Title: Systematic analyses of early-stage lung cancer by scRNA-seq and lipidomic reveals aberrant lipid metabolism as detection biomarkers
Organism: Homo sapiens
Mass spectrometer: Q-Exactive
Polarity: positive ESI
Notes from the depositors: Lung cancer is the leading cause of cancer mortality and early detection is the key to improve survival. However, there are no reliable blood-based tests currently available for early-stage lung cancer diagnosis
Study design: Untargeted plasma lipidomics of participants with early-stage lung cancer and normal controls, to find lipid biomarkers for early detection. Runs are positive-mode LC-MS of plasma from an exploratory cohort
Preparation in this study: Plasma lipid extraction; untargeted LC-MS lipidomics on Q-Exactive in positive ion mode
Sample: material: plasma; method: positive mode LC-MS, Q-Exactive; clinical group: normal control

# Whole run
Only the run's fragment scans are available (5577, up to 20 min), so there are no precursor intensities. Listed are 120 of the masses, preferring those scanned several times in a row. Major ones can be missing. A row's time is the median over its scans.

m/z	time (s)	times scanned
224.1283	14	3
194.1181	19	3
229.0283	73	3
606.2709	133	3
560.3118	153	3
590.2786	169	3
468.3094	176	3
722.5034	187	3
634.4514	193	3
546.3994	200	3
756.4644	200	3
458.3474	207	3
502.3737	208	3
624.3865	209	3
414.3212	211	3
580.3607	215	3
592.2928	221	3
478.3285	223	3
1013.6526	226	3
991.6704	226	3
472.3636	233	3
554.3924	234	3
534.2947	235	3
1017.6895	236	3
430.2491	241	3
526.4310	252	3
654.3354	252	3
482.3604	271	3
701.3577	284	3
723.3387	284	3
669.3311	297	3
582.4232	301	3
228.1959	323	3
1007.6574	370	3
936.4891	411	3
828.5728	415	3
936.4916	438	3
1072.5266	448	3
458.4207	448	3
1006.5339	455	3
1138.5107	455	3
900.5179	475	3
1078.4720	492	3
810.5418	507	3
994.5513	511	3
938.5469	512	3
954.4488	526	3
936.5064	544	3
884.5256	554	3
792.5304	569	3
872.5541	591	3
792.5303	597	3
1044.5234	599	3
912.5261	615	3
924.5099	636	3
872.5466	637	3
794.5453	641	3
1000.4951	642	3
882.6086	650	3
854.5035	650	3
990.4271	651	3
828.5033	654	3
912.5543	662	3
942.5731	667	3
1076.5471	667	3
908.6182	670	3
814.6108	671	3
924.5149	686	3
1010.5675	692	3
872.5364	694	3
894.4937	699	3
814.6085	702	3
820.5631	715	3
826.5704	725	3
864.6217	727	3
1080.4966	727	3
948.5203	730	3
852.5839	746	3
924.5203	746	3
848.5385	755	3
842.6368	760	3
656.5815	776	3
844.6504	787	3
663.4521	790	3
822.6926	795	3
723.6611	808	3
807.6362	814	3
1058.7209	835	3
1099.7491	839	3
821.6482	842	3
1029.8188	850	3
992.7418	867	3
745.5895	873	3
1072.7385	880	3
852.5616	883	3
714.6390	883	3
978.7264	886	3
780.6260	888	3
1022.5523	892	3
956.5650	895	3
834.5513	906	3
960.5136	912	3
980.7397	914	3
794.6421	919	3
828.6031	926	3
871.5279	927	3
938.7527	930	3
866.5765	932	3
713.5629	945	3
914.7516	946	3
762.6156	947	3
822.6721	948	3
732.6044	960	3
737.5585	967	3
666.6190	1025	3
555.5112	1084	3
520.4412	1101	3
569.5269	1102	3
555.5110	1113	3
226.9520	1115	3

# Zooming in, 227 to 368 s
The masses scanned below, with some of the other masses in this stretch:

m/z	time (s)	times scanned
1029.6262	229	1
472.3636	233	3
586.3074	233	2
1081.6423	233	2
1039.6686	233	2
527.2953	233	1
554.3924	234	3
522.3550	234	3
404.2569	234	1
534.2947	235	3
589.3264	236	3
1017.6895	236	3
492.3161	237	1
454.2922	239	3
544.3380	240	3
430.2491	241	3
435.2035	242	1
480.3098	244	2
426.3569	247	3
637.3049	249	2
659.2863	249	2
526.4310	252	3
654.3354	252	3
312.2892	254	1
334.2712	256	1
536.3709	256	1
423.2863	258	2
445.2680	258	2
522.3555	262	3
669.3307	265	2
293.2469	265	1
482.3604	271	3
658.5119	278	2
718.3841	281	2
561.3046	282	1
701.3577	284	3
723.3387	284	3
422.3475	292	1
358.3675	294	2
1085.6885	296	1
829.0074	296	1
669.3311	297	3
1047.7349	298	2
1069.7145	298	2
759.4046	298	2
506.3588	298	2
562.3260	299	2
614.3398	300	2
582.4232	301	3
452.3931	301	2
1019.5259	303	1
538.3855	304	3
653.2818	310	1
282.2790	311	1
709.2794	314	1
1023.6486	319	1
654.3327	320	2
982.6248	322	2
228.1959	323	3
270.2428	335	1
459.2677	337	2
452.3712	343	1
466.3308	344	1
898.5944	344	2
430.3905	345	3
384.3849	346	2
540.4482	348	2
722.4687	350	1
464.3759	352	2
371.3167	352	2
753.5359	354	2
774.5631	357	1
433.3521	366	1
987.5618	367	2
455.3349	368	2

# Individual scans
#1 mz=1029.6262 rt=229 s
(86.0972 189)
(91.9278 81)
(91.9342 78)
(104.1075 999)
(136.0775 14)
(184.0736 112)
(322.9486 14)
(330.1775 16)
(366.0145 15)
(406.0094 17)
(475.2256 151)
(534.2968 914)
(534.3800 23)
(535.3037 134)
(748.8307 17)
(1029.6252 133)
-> Ion formula C48H100KN2O14P2+; adduct and structure open. Another ion of the same compound would help confirm this. Estimated probability 0.90.

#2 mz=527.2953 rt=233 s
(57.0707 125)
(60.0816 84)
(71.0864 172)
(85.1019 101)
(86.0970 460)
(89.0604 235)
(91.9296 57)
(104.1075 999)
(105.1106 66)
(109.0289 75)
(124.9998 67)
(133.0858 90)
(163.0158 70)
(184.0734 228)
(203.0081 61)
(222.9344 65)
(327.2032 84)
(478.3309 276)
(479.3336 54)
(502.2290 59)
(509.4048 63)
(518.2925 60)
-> Low-mass fragments fit 104.1075 C5H14NO+, 89.0604 C4H9O2+, 86.0970 C5H12N+, 71.0864 C5H11+, 57.0707 C4H9+.

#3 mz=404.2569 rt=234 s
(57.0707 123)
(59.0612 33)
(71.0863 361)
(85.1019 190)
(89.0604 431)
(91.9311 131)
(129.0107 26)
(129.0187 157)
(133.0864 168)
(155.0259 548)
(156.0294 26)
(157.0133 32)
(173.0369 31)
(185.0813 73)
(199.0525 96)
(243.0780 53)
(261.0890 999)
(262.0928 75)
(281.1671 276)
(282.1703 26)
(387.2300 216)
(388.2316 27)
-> Assigned ions: 261.0890 C12H18ClO4+, 155.0259 C8H8ClO+. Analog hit: MG 18:3 | [M+NH4]+ | delta +33.9610 | +Cl -H. That gives C21H35ClO4 ([M+NH4]+). The formula is firmer than the structure.

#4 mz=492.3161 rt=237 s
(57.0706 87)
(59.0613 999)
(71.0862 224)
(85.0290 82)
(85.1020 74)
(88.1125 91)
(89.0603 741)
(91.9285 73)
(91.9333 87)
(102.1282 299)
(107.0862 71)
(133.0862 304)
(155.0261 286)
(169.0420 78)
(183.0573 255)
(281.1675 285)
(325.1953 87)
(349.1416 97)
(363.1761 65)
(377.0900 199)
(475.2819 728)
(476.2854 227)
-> Low-mass fragments fit 102.1282 C6H16N+, 89.0603 C4H9O2+, 88.1125 C5H14N+, 71.0862 C5H11+, 59.0613 C2H7N2+.

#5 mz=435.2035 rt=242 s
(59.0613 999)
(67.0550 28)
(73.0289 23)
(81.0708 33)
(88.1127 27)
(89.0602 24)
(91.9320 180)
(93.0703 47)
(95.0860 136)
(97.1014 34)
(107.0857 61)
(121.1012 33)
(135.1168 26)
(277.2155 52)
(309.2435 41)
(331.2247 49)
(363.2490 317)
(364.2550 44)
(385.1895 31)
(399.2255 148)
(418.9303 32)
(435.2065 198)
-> Low-mass fragments fit 107.0857 C8H11+, 95.0860 C7H11+, 59.0613 C2H7N2+.

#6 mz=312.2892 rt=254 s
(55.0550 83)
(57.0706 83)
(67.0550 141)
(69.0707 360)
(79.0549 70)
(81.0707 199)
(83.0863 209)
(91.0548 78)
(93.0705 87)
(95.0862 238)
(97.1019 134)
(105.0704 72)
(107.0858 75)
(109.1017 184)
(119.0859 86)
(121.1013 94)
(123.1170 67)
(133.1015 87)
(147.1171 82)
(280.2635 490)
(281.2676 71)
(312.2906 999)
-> Fragments: 280.2635 C18H34NO+, 95.0862 C7H11+, 69.0707 C5H9+. Ion formula C19H38NO2+; adduct and structure open. Estimated probability 0.99.

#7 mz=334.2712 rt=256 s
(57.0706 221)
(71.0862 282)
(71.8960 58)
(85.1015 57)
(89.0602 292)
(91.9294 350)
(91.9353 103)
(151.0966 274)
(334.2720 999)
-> Ion formula C19H37NNaO2+; adduct and structure open. Another ion of the same compound would help confirm this. Estimated probability 0.97.

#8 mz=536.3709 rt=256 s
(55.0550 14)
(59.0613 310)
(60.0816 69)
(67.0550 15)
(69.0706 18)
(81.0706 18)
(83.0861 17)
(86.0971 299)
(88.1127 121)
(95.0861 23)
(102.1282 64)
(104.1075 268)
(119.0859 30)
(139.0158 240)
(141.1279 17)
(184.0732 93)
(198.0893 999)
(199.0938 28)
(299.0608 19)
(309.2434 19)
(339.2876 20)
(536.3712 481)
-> Fragment formulas: 198.0893 C6H17NO4P+, 86.0971 C5H12N+. Ion formula C27H55NO7P+; adduct and structure open. Estimated probability 0.99.
Structure candidates for C27H55NO7P [M]+, most likely first: CCCCCCCCC=CCCCCCCCC(=O)OCC(O)COP(=O)(OC)OCC[N+](C)(C)C, p=0.47 | CCCCCCCCC=CCCCCCCCC(=O)OC(CO)COP(=O)(OC)OCC[N+](C)(C)C (in silico), p=0.05 | none of these, p=0.48

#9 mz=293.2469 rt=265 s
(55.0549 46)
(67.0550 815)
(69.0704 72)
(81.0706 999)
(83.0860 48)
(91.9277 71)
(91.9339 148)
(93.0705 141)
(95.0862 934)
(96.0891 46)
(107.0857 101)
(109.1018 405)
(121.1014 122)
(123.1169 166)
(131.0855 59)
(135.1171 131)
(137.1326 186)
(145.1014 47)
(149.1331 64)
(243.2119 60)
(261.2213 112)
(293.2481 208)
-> Peaks explained: 109.1018 C8H13+, 95.0862 C7H11+, 81.0706 C6H9+, 67.0550 C5H7+. Ion formula C19H33O2+; adduct and structure open. Estimated probability 1.00.

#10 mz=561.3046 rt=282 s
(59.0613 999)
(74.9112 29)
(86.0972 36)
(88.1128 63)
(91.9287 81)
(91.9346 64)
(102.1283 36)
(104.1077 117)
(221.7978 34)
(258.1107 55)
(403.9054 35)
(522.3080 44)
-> Low-mass fragments fit 104.1077 C5H14NO+, 88.1128 C5H14N+, 59.0613 C2H7N2+.

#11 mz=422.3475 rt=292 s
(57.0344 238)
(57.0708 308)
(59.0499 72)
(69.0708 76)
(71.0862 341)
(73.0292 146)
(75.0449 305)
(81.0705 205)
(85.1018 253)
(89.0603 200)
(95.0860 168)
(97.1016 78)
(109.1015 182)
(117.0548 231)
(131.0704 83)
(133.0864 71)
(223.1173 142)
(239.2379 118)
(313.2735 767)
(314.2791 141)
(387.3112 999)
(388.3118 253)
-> Assigned product ions: 387.3112 C22H43O5+, 313.2735 C19H37O3+. C22H48NO6+; most likely C22H44O6 as [M+NH4]+. No structure assigned. Estimated probability 0.99.

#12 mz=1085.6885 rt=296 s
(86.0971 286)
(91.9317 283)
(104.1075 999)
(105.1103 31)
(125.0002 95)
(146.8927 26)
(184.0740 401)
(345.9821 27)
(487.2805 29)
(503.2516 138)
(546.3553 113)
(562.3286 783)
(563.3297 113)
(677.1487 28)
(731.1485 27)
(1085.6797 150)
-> Ion formula C52H108KN2O14P2+; adduct and structure open. Another ion of the same compound would help confirm this. Estimated probability 0.92.

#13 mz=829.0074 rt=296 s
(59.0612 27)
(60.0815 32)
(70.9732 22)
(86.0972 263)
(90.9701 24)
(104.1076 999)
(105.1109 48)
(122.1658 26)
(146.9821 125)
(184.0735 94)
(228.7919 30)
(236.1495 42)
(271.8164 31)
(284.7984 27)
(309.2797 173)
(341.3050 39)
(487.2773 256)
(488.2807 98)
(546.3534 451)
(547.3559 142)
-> Low-mass fragments fit 104.1076 C5H14NO+, 86.0972 C5H12N+.

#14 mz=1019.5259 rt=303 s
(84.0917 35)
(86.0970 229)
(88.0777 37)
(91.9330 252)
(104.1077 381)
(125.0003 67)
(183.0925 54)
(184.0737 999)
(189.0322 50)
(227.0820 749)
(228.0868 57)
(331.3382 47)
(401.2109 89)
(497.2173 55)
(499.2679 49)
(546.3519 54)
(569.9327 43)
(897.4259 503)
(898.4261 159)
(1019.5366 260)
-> Low-mass fragments fit 104.1077 C5H14NO+, 86.0970 C5H12N+.

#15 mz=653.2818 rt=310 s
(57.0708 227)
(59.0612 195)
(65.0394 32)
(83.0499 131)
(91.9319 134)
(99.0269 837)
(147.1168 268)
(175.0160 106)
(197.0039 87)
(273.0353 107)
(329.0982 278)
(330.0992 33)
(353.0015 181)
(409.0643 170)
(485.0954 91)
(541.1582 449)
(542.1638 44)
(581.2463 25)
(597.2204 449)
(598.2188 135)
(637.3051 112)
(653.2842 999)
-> Peaks explained: 597.2204 C32H32F3N2O6+, 541.1582 C28H24F3N2O6+, 99.0269 C2H5F2O2+. Level 4: C36H40F3N2O6+.

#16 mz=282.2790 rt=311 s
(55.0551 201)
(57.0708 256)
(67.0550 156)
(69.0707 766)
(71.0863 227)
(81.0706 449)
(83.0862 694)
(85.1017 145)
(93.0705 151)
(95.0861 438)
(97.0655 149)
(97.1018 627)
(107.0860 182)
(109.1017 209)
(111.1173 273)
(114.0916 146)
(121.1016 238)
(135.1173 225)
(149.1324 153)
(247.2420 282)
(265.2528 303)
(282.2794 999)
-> Fragment formulas: 97.1018 C7H13+, 83.0862 C6H11+, 69.0707 C5H9+. Ion formula C18H36NO+; adduct and structure open. Estimated probability 1.00.

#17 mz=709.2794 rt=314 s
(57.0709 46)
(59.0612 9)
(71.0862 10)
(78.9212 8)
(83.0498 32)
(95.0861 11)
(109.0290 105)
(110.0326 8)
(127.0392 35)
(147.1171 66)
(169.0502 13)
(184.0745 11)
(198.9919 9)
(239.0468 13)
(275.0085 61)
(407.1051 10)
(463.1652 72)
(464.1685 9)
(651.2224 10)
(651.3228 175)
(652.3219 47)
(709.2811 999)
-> Low-mass fragments fit 147.1171 C11H15+, 95.0861 C7H11+, 71.0862 C5H11+, 59.0612 C2H7N2+, 57.0709 C4H9+.

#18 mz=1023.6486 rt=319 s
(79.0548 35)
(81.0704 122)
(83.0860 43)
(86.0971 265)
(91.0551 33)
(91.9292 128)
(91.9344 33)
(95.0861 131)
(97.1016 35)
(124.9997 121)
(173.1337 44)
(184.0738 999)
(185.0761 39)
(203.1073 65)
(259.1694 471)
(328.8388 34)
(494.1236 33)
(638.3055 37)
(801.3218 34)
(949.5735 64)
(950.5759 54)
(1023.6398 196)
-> Low-mass fragments fit 95.0861 C7H11+, 86.0971 C5H12N+, 81.0704 C6H9+.

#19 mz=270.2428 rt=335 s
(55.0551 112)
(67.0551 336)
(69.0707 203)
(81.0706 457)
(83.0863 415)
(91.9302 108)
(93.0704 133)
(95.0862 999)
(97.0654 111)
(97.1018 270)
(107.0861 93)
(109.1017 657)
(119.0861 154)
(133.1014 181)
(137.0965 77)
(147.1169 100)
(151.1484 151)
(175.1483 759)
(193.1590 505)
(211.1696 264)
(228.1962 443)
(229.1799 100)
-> Assigned product ions: 193.1590 C13H21O+, 175.1483 C13H19+, 109.1017 C8H13+, 95.0862 C7H11+. Ion formula C16H32NO2+; adduct and structure open. Estimated probability 0.90.

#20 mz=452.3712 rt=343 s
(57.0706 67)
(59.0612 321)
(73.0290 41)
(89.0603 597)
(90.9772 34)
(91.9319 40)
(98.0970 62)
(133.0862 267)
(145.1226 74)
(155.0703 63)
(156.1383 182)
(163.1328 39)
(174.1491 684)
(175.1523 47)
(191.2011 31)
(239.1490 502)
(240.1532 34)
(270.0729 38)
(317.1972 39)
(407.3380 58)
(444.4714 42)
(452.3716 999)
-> Ion formula C25H51NNaO4+; adduct and structure open. Another ion of the same compound would help confirm this. Estimated probability 0.93.

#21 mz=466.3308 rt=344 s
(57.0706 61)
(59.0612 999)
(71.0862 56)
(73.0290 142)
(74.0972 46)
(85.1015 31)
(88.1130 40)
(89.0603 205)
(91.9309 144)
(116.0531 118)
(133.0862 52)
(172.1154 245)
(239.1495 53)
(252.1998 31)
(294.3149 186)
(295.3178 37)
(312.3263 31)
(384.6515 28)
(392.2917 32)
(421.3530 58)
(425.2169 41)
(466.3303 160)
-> Ion formula C23H49NO6P+; adduct and structure open. A better scan would help confirm this. Much of the strong signal is not assigned to this ion.

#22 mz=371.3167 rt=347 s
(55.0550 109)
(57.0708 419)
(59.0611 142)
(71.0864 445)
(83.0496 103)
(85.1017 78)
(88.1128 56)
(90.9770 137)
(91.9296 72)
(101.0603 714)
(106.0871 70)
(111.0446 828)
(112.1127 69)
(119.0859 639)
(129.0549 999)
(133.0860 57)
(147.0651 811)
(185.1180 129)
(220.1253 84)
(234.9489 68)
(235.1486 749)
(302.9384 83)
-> Fragment formulas: 147.0651 C6H11O4+, 129.0549 C6H9O3+, 119.0859 C9H11+, 111.0446 C6H7O2+, 101.0603 C5H9O2+, 71.0864 C5H11+. C22H43O4+; most likely C22H42O4 as [M+H]+. No structure assigned. Estimated probability 0.99. Likely class: Fatty Acyls.
Structure candidates for C22H42O4 [M+H]+, most likely first: 1-O-dodecyl 6-O-(2-methylpropyl) hexanedioate, CCCCCCCCCCCCOC(=O)CCCCC(=O)OCC(C)C, p=0.14 | Di(2-ethylhexyl) adipate, CCCCC(CC)COC(=O)CCCCC(=O)OCC(CC)CCCC, p=0.11 | Dioctyl adipate, CCCCCCCCOC(=O)CCCCC(=O)OCCCCCCCC, p=0.04 | none of these, p=0.71

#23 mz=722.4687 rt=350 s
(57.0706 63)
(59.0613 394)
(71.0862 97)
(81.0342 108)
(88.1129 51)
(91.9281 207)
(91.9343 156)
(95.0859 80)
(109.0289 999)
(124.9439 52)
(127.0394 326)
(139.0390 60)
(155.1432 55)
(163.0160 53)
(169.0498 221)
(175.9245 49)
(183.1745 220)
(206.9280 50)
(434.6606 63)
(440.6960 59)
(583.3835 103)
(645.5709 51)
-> Assigned product ions: 183.1745 C12H23O+, 169.0498 C8H9O4+, 127.0394 C6H7O3+, 109.0289 C6H5O2+. C36H68NO13+; most likely C36H64O13 as [M+NH4]+. No structure assigned. Estimated probability 0.93.

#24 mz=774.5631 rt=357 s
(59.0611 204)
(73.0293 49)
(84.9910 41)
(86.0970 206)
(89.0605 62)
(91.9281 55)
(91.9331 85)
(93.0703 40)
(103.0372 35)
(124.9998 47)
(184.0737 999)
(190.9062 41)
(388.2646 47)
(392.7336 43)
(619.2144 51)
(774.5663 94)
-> Fragment formulas: 124.9998 C2H6O4P+, 93.0703 C7H9+, 86.0970 C5H12N+, 73.0293 C3H5O2+. Likely the lipid PC 34:2;O (C42H80NO9P, [M+H]+). Estimated probability 0.84.

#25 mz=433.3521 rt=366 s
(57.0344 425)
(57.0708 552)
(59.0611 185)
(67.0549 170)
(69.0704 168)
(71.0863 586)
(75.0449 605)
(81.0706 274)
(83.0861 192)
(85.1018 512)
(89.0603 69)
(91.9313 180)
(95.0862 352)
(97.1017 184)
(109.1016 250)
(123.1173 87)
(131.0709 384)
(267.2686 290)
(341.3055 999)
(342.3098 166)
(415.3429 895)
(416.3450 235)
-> Fragments: 415.3429 C24H47O5+, 341.3055 C21H41O3+, 85.1018 C6H13+, 75.0449 C3H7O2+, 71.0863 C5H11+, 57.0708 C4H9+. C24H49O6+; most likely C24H48O6 as [M+H]+. No structure assigned. Estimated probability 1.00.
Structure candidates for C24H48O6 [M+H]+, most likely first: 3-(2,3-Dihydroxypropoxy)-2-hydroxypropyl stearate, CCCCCCCCCCCCCCCCCC(=O)OCC(O)COCC(O)CO, p=0.44 | CCCCCCCCCCCCCCCCCC(=O)OC(CO)COCC(O)CO, p=0.05 | [2-(2,3-dihydroxypropoxy)-3-hydroxypropyl] octadecanoate, CCCCCCCCCCCCCCCCCC(=O)OCC(CO)OCC(O)CO, p=0.04 | none of these, p=0.47

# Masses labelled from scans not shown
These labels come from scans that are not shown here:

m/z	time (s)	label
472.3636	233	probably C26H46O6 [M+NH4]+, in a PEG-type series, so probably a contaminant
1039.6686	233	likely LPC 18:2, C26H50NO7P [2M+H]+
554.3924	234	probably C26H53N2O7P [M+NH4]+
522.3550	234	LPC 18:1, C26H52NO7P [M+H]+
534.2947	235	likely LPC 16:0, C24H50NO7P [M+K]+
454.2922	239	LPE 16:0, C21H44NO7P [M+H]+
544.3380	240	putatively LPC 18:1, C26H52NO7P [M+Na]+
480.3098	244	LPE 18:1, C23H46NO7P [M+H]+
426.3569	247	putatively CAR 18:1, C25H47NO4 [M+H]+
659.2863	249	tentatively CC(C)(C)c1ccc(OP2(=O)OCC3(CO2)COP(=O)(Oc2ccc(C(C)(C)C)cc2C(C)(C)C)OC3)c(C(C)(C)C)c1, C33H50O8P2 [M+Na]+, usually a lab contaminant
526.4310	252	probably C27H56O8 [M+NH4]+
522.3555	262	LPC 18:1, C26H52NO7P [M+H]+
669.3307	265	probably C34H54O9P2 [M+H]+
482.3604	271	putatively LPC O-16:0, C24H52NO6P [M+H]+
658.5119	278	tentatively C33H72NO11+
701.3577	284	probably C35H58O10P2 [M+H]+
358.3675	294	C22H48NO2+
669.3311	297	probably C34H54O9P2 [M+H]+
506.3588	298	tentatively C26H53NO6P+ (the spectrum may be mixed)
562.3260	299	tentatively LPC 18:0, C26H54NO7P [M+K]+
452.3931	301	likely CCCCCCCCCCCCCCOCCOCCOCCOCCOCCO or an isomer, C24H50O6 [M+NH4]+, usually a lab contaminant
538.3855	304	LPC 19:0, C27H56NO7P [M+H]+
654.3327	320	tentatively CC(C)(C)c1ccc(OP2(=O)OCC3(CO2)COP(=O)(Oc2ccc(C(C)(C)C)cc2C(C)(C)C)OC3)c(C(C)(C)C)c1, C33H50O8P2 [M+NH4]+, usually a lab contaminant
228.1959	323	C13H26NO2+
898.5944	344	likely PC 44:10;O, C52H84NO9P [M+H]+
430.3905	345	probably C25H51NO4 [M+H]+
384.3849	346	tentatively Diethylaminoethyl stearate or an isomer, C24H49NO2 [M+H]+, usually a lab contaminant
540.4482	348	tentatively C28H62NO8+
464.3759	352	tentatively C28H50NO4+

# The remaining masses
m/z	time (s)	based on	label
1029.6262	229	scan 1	probably C48H100KN2O14P2+
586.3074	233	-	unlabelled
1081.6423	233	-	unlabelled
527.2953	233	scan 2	unlabelled
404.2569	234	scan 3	probably C21H35ClO4 [M+NH4]+
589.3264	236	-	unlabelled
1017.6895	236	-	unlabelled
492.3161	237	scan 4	unlabelled
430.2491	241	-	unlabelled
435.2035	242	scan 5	unlabelled
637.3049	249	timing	probably [M+H]+ of the molecule that gives 659.2863 (C33H50O8P2), usually a lab contaminant
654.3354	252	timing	probably [M+NH4]+ of the molecule that gives 659.2863 (C33H50O8P2), usually a lab contaminant
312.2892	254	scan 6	C19H38NO2+
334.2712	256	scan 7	probably C19H37NNaO2+
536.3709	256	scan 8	C27H55NO7P+
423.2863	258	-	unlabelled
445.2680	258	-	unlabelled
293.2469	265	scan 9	C19H33O2+
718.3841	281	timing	probably [M+NH4]+ of the molecule that gives 701.3577 (C35H58O10P2)
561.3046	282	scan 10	unlabelled
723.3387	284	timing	probably [M+Na]+ of the molecule that gives 701.3577 (C35H58O10P2)
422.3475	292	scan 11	probably C22H44O6 [M+NH4]+
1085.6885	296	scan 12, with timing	probably [2M+K]+ of the molecule that gives 562.3260 (tentatively LPC 18:0)
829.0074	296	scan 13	unlabelled
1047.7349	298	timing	probably [2M+H]+ of the molecule that gives 562.3260 (tentatively LPC 18:0)
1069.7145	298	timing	probably [2M+Na]+ of the molecule that gives 562.3260 (tentatively LPC 18:0)
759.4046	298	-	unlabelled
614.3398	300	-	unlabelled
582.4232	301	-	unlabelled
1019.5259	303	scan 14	unlabelled
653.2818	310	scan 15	C36H40F3N2O6+
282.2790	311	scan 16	C18H36NO+
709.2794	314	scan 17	unlabelled
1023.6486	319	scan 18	unlabelled
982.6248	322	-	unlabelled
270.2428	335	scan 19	C16H32NO2+
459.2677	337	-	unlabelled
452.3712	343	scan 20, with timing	probably [M+Na]+ of the molecule that gives 430.3905 (C25H51NO4)
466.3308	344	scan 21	probably C23H49NO6P+ (the spectrum may be mixed)
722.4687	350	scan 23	probably C36H64O13 [M+NH4]+
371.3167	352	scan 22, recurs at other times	probably C22H42O4 [M+H]+ (perhaps background, or a peak's tail)
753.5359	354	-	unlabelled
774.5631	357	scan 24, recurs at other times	likely PC 34:2;O, C42H80NO9P [M+H]+ (perhaps background, or a peak's tail)
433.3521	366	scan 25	probably C24H48O6 [M+H]+
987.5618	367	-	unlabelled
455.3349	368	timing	probably [M+Na]+ of the molecule that gives 433.3521 (C24H48O6)

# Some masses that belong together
- At 249 s, 3 masses probably come from one molecule, tentatively CC(C)(C)c1ccc(OP2(=O)OCC3(CO2)COP(=O)(Oc2ccc(C(C)(C)C)cc2C(C)(C)C)OC3)c(C(C)(C)C)c1 (C33H50O8P2), usually a lab contaminant: 659.2863 [M+Na]+, 637.3049 [M+H]+ and 654.3354 [M+NH4]+.
- At 284 s, 3 masses probably come from one molecule, C35H58O10P2: 701.3577 [M+H]+, 723.3387 [M+Na]+ and 718.3841 [M+NH4]+.
- At 299 s, 4 masses probably come from one molecule, tentatively LPC 18:0 (C26H54NO7P): 562.3260 [M+K]+, 1047.7349 [2M+H]+, 1069.7145 [2M+Na]+ and 1085.6885 [2M+K]+.
- At 345 s, 2 masses probably come from one molecule, C25H51NO4: 430.3905 [M+H]+ and 452.3712 [M+Na]+.
- At 366 s, 2 masses probably come from one molecule, C24H48O6: 433.3521 [M+H]+ and 455.3349 [M+Na]+.